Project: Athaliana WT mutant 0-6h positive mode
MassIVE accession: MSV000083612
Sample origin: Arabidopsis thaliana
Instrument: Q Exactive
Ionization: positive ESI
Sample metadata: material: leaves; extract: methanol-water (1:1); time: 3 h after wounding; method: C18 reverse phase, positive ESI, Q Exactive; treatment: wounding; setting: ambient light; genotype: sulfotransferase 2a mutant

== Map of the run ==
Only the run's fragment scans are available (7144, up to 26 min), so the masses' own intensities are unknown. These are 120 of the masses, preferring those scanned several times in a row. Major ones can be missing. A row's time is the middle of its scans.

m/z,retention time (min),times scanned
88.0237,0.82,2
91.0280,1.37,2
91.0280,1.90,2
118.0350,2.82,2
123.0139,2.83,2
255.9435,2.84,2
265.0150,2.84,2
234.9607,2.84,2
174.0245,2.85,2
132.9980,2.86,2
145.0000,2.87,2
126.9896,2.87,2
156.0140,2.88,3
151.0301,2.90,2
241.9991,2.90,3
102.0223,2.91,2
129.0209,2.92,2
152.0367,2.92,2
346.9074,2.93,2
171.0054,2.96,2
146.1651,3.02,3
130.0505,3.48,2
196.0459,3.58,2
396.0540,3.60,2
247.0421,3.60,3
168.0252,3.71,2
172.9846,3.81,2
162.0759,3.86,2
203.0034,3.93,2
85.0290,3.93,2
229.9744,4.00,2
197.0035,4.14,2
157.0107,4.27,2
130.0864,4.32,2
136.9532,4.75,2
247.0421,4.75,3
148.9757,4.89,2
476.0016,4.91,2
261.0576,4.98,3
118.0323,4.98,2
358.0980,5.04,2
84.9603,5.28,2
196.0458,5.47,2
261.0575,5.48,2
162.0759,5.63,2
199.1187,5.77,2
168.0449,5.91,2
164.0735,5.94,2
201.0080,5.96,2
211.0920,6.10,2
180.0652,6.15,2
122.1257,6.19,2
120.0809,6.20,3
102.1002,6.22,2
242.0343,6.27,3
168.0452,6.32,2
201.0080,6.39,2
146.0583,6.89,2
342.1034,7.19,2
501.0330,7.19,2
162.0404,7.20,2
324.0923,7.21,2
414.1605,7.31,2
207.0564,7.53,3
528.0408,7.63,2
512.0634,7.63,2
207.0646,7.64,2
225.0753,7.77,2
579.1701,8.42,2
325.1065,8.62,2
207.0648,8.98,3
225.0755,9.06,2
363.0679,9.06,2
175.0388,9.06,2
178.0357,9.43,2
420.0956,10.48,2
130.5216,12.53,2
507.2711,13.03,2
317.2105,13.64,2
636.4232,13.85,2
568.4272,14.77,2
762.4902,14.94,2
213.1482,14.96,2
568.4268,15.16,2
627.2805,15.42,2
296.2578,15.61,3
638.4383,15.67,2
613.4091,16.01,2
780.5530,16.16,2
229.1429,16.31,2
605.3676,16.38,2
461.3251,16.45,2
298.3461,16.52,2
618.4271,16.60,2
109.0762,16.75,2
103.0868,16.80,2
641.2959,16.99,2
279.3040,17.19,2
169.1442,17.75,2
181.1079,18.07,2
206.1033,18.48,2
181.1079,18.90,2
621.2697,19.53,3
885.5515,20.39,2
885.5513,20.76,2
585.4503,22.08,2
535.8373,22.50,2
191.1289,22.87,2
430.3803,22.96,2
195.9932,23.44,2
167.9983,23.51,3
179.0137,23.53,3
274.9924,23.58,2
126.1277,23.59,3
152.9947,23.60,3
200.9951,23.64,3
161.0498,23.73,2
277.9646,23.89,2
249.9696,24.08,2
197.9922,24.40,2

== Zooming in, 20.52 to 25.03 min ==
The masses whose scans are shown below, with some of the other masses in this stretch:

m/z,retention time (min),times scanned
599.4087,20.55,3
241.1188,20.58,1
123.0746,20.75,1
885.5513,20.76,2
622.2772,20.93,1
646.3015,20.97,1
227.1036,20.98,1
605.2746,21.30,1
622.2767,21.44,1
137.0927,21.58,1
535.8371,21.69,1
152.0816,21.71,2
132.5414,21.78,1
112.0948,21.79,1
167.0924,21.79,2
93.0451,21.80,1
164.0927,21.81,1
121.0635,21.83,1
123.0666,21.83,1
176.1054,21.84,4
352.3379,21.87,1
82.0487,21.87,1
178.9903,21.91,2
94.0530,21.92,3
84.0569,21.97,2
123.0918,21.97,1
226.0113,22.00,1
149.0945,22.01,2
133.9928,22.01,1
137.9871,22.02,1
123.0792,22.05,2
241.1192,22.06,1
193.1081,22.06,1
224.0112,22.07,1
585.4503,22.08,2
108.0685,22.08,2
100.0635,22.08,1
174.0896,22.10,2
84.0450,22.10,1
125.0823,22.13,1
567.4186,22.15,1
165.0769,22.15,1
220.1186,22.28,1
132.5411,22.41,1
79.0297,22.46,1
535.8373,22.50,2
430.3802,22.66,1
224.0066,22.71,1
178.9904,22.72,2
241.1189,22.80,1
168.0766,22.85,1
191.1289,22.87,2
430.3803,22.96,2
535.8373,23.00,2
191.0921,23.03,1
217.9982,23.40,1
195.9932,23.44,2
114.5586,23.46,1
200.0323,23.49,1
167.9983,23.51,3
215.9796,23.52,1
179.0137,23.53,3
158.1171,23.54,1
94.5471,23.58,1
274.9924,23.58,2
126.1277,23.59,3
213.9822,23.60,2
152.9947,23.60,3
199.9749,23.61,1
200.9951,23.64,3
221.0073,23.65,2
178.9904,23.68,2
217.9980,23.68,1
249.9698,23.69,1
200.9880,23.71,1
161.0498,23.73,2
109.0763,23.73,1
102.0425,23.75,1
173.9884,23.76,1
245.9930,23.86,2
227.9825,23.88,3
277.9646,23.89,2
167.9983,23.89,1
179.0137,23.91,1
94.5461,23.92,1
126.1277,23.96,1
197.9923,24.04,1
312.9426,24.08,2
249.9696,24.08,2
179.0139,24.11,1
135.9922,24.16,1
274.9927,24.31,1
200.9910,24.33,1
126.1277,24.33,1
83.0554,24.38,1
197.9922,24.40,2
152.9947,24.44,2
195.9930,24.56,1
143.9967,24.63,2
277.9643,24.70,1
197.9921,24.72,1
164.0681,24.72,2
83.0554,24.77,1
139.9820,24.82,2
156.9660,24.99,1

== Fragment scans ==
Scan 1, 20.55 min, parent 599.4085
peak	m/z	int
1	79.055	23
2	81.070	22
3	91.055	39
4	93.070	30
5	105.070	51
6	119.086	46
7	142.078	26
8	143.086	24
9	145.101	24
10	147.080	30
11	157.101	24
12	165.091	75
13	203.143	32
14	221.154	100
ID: Ion formula C40H55O4+; adduct and structure open. Class: Prenol lipids.
Fragment ions:
m/z 203.143 C14H19O+
m/z 165.091 C10H13O2+
m/z 157.101 C12H13+
m/z 147.080 C10H11O+
m/z 145.101 C11H13+
m/z 143.086 C11H11+
m/z 142.078 C11H10+•
m/z 119.086 C9H11+
m/z 105.070 C8H9+
m/z 93.070 C7H9+
m/z 91.055 C7H7+
m/z 81.070 C6H9+
m/z 79.055 C6H7+

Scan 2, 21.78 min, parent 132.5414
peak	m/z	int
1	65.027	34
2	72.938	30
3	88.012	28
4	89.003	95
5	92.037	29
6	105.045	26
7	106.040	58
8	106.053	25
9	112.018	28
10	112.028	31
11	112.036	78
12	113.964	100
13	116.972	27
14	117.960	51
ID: No confident formula. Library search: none.

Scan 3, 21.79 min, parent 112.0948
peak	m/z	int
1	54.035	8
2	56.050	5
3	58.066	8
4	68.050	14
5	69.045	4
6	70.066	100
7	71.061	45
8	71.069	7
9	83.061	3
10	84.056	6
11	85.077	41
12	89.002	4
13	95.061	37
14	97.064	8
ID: No confident formula. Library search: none.

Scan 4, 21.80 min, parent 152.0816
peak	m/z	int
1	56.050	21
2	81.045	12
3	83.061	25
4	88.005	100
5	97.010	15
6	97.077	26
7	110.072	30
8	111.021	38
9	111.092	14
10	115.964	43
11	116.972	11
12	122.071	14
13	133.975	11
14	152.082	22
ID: Ion formula C7H10N3O+; adduct and structure open. Another ion of the same compound would help confirm this.

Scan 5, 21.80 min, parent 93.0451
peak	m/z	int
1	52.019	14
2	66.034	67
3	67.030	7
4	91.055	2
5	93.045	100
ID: Ion C5H5N2+, likely [M+H]+ of C5H4N2; structure open.
Fragment ions:
m/z 93.045 C5H5N2+ (precursor)
m/z 67.030 C3H3N2+ loss of C2H2
m/z 66.034 C4H4N+ loss of HCN
m/z 52.019 C3H2N+ loss of C2H3N

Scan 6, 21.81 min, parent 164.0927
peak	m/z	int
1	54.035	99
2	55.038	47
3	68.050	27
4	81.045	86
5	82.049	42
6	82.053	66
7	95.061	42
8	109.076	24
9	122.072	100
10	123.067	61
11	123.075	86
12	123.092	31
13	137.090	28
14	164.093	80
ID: Ranked ion formulas (unconfirmed): C7H10N5+, score 0.88. If right, neutral C7H9N5, [M+H]+. Assuming C7H10N5+: fragment formulas: 123.067 C5H7N4+, 122.072 C6H8N3+, 109.076 C6H9N2+, 95.061 C5H7N2+, 81.045 C4H5N2+, 68.050 C4H6N+, 54.035 C3H4N+. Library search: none.

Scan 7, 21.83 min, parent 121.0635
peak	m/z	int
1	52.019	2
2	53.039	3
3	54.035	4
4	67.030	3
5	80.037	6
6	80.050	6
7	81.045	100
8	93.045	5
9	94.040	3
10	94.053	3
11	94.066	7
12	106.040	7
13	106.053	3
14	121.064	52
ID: Small ions: 106.040 C5H4N3+, 81.045 C4H5N2+, 80.050 C5H6N+. No confident formula. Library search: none.

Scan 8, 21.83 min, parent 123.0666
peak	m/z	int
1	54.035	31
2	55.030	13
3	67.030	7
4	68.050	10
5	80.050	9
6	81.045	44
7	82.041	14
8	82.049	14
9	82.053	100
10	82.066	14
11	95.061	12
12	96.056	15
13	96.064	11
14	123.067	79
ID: Losses from the precursor: HCN to 96.056. Ranked ion formulas (unconfirmed): C5H7N4+, score 0.76. If right, neutral C5H6N4, [M+H]+. Assuming C5H7N4+: peaks explained: 96.056 C4H6N3+, 82.041 C3H4N3+, 81.045 C4H5N2+, 68.050 C4H6N+, 67.030 C3H3N2+, 55.030 C2H3N2+, 54.035 C3H4N+. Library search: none.

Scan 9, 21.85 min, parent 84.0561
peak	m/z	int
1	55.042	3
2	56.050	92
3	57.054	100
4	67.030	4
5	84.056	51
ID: Ion C3H6N3+, likely [M+H]+ of C3H5N3; structure open.

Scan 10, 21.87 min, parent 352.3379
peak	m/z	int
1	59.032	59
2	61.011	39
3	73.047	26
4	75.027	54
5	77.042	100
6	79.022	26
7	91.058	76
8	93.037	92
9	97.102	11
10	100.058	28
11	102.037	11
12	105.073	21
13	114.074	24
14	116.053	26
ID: Small ions: 97.102 C7H13+. No confident formula. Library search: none.

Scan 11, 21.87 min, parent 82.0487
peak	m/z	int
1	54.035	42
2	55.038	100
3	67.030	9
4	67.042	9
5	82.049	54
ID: Losses from the precursor: HCN to 55.038. No confident formula. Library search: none.

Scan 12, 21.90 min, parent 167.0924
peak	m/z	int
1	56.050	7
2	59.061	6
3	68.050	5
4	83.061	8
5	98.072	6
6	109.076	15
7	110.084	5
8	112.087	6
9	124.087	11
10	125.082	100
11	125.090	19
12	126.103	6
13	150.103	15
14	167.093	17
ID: Ion C7H11N4O+, likely [M+H]+ of C7H10N4O; structure open. Class: Organonitrogen compounds.
Candidates for C7H10N4O [M+H]+, with the chance of each:
CC(=O)Nc1nc(C)nc(C)n1 (in silico) (0.09)
CC(=O)Nc1nnc(C)c(C)n1 (in silico) (0.05)
N-(4-amino-2-methylpyrimidin-5-yl)acetamide, CC(=O)Nc1cnc(C)nc1N (0.04)
other (0.82)
Fragment ions:
m/z 167.093 C7H11N4O+ (precursor)
m/z 125.082 C5H9N4+ loss of C2H2O
m/z 124.087 C6H10N3+ loss of HNCO
m/z 112.087 C5H10N3+ loss of C2HNO
m/z 109.076 C6H9N2+ loss of CH2N2O
m/z 98.072 C4H8N3+ loss of C3H3NO
m/z 83.061 C4H7N2+ loss of C3H4N2O
m/z 68.050 C4H6N+ loss of C3H5N3O
m/z 59.061 C2H7N2+ loss of C5H4N2O
m/z 56.050 C3H6N+ loss of C4H5N3O

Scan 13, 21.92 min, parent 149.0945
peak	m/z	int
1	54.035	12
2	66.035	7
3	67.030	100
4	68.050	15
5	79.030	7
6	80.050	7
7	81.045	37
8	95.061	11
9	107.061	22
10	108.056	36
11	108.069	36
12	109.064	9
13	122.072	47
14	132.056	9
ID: Small ions: 122.072 C6H8N3+, 108.056 C5H6N3+, 107.061 C6H7N2+, 95.061 C5H7N2+, 81.045 C4H5N2+, 80.050 C5H6N+, 79.030 C4H3N2+. No confident formula. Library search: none.

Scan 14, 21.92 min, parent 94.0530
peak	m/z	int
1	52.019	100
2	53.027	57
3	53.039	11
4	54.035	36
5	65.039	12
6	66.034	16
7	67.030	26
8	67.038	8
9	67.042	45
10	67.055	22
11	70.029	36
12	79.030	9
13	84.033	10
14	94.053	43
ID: Losses from the precursor: HCN to 67.042. Small ions: 79.030 C4H3N2+, 67.030 C3H3N2+, 66.034 C4H4N+, 65.039 C5H5+, 54.035 C3H4N+, 53.039 C4H5+, 52.019 C3H2N+. No confident formula. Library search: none.

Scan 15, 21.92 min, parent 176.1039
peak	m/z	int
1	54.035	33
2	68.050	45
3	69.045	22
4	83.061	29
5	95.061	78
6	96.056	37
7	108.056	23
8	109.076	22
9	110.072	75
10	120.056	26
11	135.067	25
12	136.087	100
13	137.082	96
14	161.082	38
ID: Small ions: 136.087 C7H10N3+, 110.072 C5H8N3+, 109.076 C6H9N2+, 83.061 C4H7N2+, 69.045 C3H5N2+, 68.050 C4H6N+, 54.035 C3H4N+. Often a marker: 110.072 (histidine immonium); isomers are possible. No confident formula. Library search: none.

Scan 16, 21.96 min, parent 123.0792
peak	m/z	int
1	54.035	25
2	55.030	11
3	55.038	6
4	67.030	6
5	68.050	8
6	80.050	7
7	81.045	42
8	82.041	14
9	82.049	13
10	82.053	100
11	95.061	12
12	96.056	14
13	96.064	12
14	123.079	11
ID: Small ions: 96.056 C4H6N3+, 95.061 C5H7N2+, 82.041 C3H4N3+, 81.045 C4H5N2+, 80.050 C5H6N+, 68.050 C4H6N+, 67.030 C3H3N2+, 55.030 C2H3N2+, 54.035 C3H4N+. No confident formula. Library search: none.

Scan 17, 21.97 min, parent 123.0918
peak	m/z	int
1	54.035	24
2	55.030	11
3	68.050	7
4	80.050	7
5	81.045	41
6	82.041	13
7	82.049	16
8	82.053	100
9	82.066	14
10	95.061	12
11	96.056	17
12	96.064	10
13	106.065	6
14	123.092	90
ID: Ion C7H11N2+, likely [M+H]+ of C7H10N2; structure open.
Fragment ions:
m/z 123.092 C7H11N2+ (precursor)
m/z 106.065 C7H8N+ loss of NH3
m/z 95.061 C5H7N2+ loss of C2H4
m/z 82.066 C5H8N+ loss of C2H3N
m/z 81.045 C4H5N2+ loss of C3H6
m/z 80.050 C5H6N+ loss of C2H5N
m/z 68.050 C4H6N+ loss of C3H5N
m/z 55.030 C2H3N2+ loss of C5H8
m/z 54.035 C3H4N+ loss of C4H7N

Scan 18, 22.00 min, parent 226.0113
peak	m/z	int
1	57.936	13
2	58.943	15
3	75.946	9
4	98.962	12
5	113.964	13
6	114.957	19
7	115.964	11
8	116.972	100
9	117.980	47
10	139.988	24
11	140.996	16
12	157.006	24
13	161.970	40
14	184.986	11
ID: Reads as inorganic or metal-containing ion.

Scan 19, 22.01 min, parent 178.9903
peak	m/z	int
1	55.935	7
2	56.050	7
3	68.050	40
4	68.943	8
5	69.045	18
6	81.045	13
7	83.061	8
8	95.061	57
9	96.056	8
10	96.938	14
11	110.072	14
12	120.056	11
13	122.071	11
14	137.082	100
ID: Reads as inorganic or metal-containing ion. This scan alone may not settle the call.

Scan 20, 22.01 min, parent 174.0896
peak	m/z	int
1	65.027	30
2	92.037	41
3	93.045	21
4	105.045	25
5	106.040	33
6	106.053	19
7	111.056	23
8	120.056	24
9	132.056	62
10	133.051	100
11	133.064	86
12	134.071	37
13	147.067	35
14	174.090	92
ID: Small ions: 134.071 C7H8N3+, 132.056 C7H6N3+, 120.056 C6H6N3+, 111.056 C5H7N2O+, 106.040 C5H4N3+, 105.045 C6H5N2+. No confident formula. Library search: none.

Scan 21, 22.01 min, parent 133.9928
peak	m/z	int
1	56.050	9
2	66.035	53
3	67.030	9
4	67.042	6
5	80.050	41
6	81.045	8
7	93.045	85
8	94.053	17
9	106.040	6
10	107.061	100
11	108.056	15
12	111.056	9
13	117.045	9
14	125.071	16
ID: No confident formula. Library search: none.

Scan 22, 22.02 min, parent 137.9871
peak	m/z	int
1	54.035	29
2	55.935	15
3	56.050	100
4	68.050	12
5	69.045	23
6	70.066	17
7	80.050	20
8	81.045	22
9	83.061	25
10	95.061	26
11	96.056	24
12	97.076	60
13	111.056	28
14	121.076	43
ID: Reads as inorganic or metal-containing ion. This scan alone may not settle the call.

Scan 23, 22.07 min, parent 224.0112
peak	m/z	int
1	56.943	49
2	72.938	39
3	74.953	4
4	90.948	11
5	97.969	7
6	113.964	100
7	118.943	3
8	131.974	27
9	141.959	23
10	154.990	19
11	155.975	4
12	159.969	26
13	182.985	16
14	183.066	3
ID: Reads as inorganic or metal-containing ion.

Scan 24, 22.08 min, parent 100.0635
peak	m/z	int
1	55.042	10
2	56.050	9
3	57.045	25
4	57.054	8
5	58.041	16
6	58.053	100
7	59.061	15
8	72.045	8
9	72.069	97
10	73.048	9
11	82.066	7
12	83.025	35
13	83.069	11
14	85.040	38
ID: Losses from the precursor: CO to 72.069, C2H2O to 58.053. Small ions: 85.040 C3H5N2O+, 72.045 C3H6NO+, 59.061 C2H7N2+, 57.045 C2H5N2+, 56.050 C3H6N+. No confident formula. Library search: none.

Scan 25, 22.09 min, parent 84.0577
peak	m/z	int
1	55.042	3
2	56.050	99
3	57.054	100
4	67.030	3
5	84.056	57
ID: Ion C3H6N3+, likely [M+H]+ of C3H5N3; structure open.

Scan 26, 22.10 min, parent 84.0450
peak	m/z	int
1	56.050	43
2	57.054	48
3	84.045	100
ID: Losses from the precursor: CO to 56.050. Small ions: 56.050 C3H6N+. No confident formula. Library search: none.

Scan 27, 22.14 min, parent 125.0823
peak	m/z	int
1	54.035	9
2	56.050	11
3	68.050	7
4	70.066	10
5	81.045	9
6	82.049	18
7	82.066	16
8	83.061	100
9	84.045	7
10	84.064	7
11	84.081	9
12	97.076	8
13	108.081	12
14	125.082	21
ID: Ranked ion formulas (unconfirmed): C5H9N4+, score 0.76. If right, neutral C5H8N4, [M+H]+. Assuming C5H9N4+: assigned product ions: 83.061 C4H7N2+, 81.045 C4H5N2+, 70.066 C4H8N+, 68.050 C4H6N+, 56.050 C3H6N+, 54.035 C3H4N+. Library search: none.

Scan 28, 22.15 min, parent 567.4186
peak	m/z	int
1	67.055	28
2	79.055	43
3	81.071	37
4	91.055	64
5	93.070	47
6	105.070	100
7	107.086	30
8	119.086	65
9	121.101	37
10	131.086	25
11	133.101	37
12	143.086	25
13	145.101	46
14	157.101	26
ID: Ion formula probably C40H55O2+. Class: Prenol lipids.
Fragment ions:
m/z 157.101 C12H13+
m/z 145.101 C11H13+
m/z 143.086 C11H11+
m/z 133.101 C10H13+
m/z 131.086 C10H11+
m/z 121.101 C9H13+
m/z 119.086 C9H11+
m/z 107.086 C8H11+
m/z 105.070 C8H9+
m/z 93.070 C7H9+
m/z 91.055 C7H7+
m/z 81.071 C6H9+
m/z 79.055 C6H7+
m/z 67.055 C5H7+

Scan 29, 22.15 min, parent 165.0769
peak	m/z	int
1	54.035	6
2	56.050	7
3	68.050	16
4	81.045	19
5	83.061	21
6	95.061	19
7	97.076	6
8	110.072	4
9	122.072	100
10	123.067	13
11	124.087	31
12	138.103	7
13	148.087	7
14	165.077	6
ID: Ion C7H9N4O+, likely [M+H]+ of C7H8N4O; structure open.
Fragment ions:
m/z 165.077 C7H9N4O+ (precursor)
m/z 123.067 C5H7N4+ loss of C2H2O
m/z 122.072 C6H8N3+ loss of HNCO
m/z 110.072 C5H8N3+ loss of C2HNO
m/z 97.076 C5H9N2+ loss of C2N2O
m/z 95.061 C5H7N2+ loss of C2H2N2O
m/z 83.061 C4H7N2+ loss of C3H2N2O
m/z 81.045 C4H5N2+ loss of C3H4N2O
m/z 68.050 C4H6N+ loss of C3H3N3O
m/z 56.050 C3H6N+ loss of C4H3N3O
m/z 54.035 C3H4N+ loss of C4H5N3O

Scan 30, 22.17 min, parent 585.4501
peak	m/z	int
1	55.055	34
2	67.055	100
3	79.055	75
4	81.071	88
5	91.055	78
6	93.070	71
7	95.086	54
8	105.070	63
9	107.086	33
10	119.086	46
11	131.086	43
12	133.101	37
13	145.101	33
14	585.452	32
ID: Ion formula probably C37H61O5+.
Fragment ions:
m/z 585.452 C37H61O5+ (precursor)
m/z 145.101 C11H13+
m/z 133.101 C10H13+
m/z 131.086 C10H11+
m/z 119.086 C9H11+
m/z 107.086 C8H11+
m/z 105.070 C8H9+
m/z 95.086 C7H11+
m/z 93.070 C7H9+
m/z 91.055 C7H7+
m/z 81.071 C6H9+
m/z 79.055 C6H7+
m/z 67.055 C5H7+
m/z 55.055 C4H7+

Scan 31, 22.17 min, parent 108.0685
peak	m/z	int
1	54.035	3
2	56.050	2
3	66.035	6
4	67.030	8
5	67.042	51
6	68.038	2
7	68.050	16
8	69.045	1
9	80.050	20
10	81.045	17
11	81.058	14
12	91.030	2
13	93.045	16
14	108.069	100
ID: Losses from the precursor: HCN to 81.058. Small ions: 93.045 C5H5N2+, 81.045 C4H5N2+, 80.050 C5H6N+, 68.050 C4H6N+, 67.030 C3H3N2+, 66.035 C4H4N+, 54.035 C3H4N+. No confident formula. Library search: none.

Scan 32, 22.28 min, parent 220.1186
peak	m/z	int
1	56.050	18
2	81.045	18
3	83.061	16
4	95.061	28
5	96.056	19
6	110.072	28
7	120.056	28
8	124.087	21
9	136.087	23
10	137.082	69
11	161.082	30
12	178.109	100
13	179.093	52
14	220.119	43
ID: Ion formula probably C10H14N5O+.
Fragment ions:
m/z 220.119 C10H14N5O+ (precursor)
m/z 179.093 C8H11N4O+ loss of C2H3N
m/z 178.109 C8H12N5+ loss of C2H2O
m/z 161.082 C8H9N4+ loss of C2H5NO
m/z 137.082 C6H9N4+ loss of C4H5NO
m/z 136.087 C7H10N3+ loss of C3H4N2O
m/z 124.087 C6H10N3+ loss of C4H4N2O
m/z 120.056 C6H6N3+ loss of C4H8N2O
m/z 110.072 C5H8N3+ loss of C5H6N2O
m/z 96.056 C4H6N3+ loss of C6H8N2O
m/z 95.061 C5H7N2+ loss of C5H7N3O
m/z 83.061 C4H7N2+ loss of C6H7N3O
m/z 81.045 C4H5N2+ loss of C6H9N3O
m/z 56.050 C3H6N+ loss of C7H8N4O

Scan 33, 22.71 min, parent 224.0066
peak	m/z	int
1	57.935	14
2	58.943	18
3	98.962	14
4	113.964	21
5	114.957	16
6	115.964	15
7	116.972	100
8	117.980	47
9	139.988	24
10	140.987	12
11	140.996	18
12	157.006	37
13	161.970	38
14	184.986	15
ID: Reads as inorganic or metal-containing ion.

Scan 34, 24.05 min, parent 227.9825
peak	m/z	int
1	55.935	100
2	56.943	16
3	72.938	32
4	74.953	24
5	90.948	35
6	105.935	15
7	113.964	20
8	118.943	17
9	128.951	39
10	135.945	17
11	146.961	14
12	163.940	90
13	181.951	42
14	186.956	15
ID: Reads as inorganic or metal-containing ion.

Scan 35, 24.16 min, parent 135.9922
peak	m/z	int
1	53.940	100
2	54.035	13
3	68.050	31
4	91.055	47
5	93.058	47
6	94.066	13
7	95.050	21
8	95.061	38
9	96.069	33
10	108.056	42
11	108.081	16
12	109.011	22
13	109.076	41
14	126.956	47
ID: No confident formula. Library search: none.

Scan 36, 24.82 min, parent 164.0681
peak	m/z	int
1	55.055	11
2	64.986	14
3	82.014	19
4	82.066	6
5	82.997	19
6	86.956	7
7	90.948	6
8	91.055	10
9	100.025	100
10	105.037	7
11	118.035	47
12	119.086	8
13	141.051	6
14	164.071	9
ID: Small ions: 82.066 C5H8N+, 55.055 C4H7+. No confident formula. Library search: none.

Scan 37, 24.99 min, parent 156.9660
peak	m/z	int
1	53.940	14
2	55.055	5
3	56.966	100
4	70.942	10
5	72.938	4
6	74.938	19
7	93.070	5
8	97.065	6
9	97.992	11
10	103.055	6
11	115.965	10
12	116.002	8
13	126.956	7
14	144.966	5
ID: Reads as inorganic or metal-containing ion.

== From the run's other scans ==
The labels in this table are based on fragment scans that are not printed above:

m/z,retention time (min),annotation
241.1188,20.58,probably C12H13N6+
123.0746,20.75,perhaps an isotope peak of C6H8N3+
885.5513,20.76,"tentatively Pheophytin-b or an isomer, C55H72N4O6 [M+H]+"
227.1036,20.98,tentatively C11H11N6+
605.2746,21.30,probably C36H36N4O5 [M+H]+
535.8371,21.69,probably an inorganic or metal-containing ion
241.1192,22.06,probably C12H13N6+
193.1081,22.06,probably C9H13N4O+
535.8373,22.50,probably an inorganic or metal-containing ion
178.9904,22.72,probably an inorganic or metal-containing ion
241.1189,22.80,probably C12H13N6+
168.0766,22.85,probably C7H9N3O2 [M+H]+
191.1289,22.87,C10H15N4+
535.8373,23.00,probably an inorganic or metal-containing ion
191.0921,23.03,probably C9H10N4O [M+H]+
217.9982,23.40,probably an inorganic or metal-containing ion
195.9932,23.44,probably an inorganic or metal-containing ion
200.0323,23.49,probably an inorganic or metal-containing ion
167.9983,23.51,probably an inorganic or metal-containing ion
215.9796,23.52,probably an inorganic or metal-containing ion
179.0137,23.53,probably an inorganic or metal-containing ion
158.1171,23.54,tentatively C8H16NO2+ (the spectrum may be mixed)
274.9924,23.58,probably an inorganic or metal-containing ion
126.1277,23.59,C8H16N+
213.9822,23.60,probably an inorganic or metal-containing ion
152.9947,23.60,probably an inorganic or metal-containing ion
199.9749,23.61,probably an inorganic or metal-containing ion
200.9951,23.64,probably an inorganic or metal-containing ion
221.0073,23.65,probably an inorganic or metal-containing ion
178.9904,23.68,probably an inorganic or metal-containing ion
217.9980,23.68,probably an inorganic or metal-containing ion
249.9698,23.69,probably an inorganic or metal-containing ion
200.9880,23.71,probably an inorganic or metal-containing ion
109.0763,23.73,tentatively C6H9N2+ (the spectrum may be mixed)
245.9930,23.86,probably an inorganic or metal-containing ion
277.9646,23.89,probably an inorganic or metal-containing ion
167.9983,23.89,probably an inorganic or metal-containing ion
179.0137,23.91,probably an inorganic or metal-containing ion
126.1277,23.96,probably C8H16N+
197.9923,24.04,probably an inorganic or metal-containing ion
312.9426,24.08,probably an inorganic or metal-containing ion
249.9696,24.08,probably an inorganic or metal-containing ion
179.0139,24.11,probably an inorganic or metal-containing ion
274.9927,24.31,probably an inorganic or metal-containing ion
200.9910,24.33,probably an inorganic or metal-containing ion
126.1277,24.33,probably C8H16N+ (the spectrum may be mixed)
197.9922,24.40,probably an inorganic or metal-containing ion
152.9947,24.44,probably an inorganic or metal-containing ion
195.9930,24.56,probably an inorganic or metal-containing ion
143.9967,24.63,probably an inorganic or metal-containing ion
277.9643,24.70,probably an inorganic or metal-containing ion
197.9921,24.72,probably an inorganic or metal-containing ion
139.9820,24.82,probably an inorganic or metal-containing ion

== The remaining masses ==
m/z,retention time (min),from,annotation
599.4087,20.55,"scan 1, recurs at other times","C40H55O4+ (perhaps background, or a peak's tail)"
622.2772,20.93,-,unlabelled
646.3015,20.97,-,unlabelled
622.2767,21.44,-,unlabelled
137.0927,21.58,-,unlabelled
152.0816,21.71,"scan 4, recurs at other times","probably C7H10N3O+ (perhaps background, or a peak's tail)"
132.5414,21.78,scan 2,unlabelled
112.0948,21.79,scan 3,unlabelled
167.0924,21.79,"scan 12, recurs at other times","probably C7H10N4O [M+H]+ (perhaps background, or a peak's tail)"
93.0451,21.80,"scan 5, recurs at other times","probably C5H4N2 [M+H]+ (perhaps background, or a peak's tail)"
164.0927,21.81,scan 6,unlabelled
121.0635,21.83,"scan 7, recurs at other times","unlabelled (perhaps background, or a peak's tail)"
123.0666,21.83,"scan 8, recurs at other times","unlabelled (perhaps background, or a peak's tail)"
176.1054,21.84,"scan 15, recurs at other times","unlabelled (perhaps background, or a peak's tail)"
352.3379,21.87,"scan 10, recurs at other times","unlabelled (perhaps background, or a peak's tail)"
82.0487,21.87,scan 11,unlabelled
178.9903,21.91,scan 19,probably an inorganic or metal-containing ion
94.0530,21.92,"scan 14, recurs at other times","unlabelled (perhaps background, or a peak's tail)"
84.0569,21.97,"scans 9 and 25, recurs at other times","probably C3H5N3 [M+H]+ (perhaps background, or a peak's tail)"
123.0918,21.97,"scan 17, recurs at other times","probably C7H10N2 [M+H]+ (perhaps background, or a peak's tail)"
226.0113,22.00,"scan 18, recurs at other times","probably an inorganic or metal-containing ion (perhaps background, or a peak's tail)"
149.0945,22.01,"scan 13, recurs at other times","unlabelled (perhaps background, or a peak's tail)"
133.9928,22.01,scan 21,unlabelled
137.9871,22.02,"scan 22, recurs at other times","probably an inorganic or metal-containing ion (perhaps background, or a peak's tail)"
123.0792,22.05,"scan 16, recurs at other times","unlabelled (perhaps background, or a peak's tail)"
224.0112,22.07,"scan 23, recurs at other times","probably an inorganic or metal-containing ion (perhaps background, or a peak's tail)"
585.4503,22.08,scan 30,tentatively C37H61O5+
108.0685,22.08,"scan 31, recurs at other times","unlabelled (perhaps background, or a peak's tail)"
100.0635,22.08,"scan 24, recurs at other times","unlabelled (perhaps background, or a peak's tail)"
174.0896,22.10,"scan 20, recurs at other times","unlabelled (perhaps background, or a peak's tail)"
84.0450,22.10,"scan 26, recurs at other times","unlabelled (perhaps background, or a peak's tail)"
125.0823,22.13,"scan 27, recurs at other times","unlabelled (perhaps background, or a peak's tail)"
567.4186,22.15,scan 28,tentatively C40H55O2+
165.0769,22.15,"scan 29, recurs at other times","probably C7H8N4O [M+H]+ (perhaps background, or a peak's tail)"
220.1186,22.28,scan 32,tentatively C10H14N5O+
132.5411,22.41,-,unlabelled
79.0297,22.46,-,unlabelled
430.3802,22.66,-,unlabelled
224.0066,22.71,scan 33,probably an inorganic or metal-containing ion
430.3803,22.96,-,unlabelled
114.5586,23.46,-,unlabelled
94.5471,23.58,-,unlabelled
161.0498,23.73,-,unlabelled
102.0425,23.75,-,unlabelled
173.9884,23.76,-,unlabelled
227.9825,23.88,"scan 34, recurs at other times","probably an inorganic or metal-containing ion (perhaps background, or a peak's tail)"
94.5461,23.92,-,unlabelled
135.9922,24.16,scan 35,unlabelled
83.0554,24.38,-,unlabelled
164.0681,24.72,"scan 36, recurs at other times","unlabelled (perhaps background, or a peak's tail)"
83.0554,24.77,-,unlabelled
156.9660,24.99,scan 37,probably an inorganic or metal-containing ion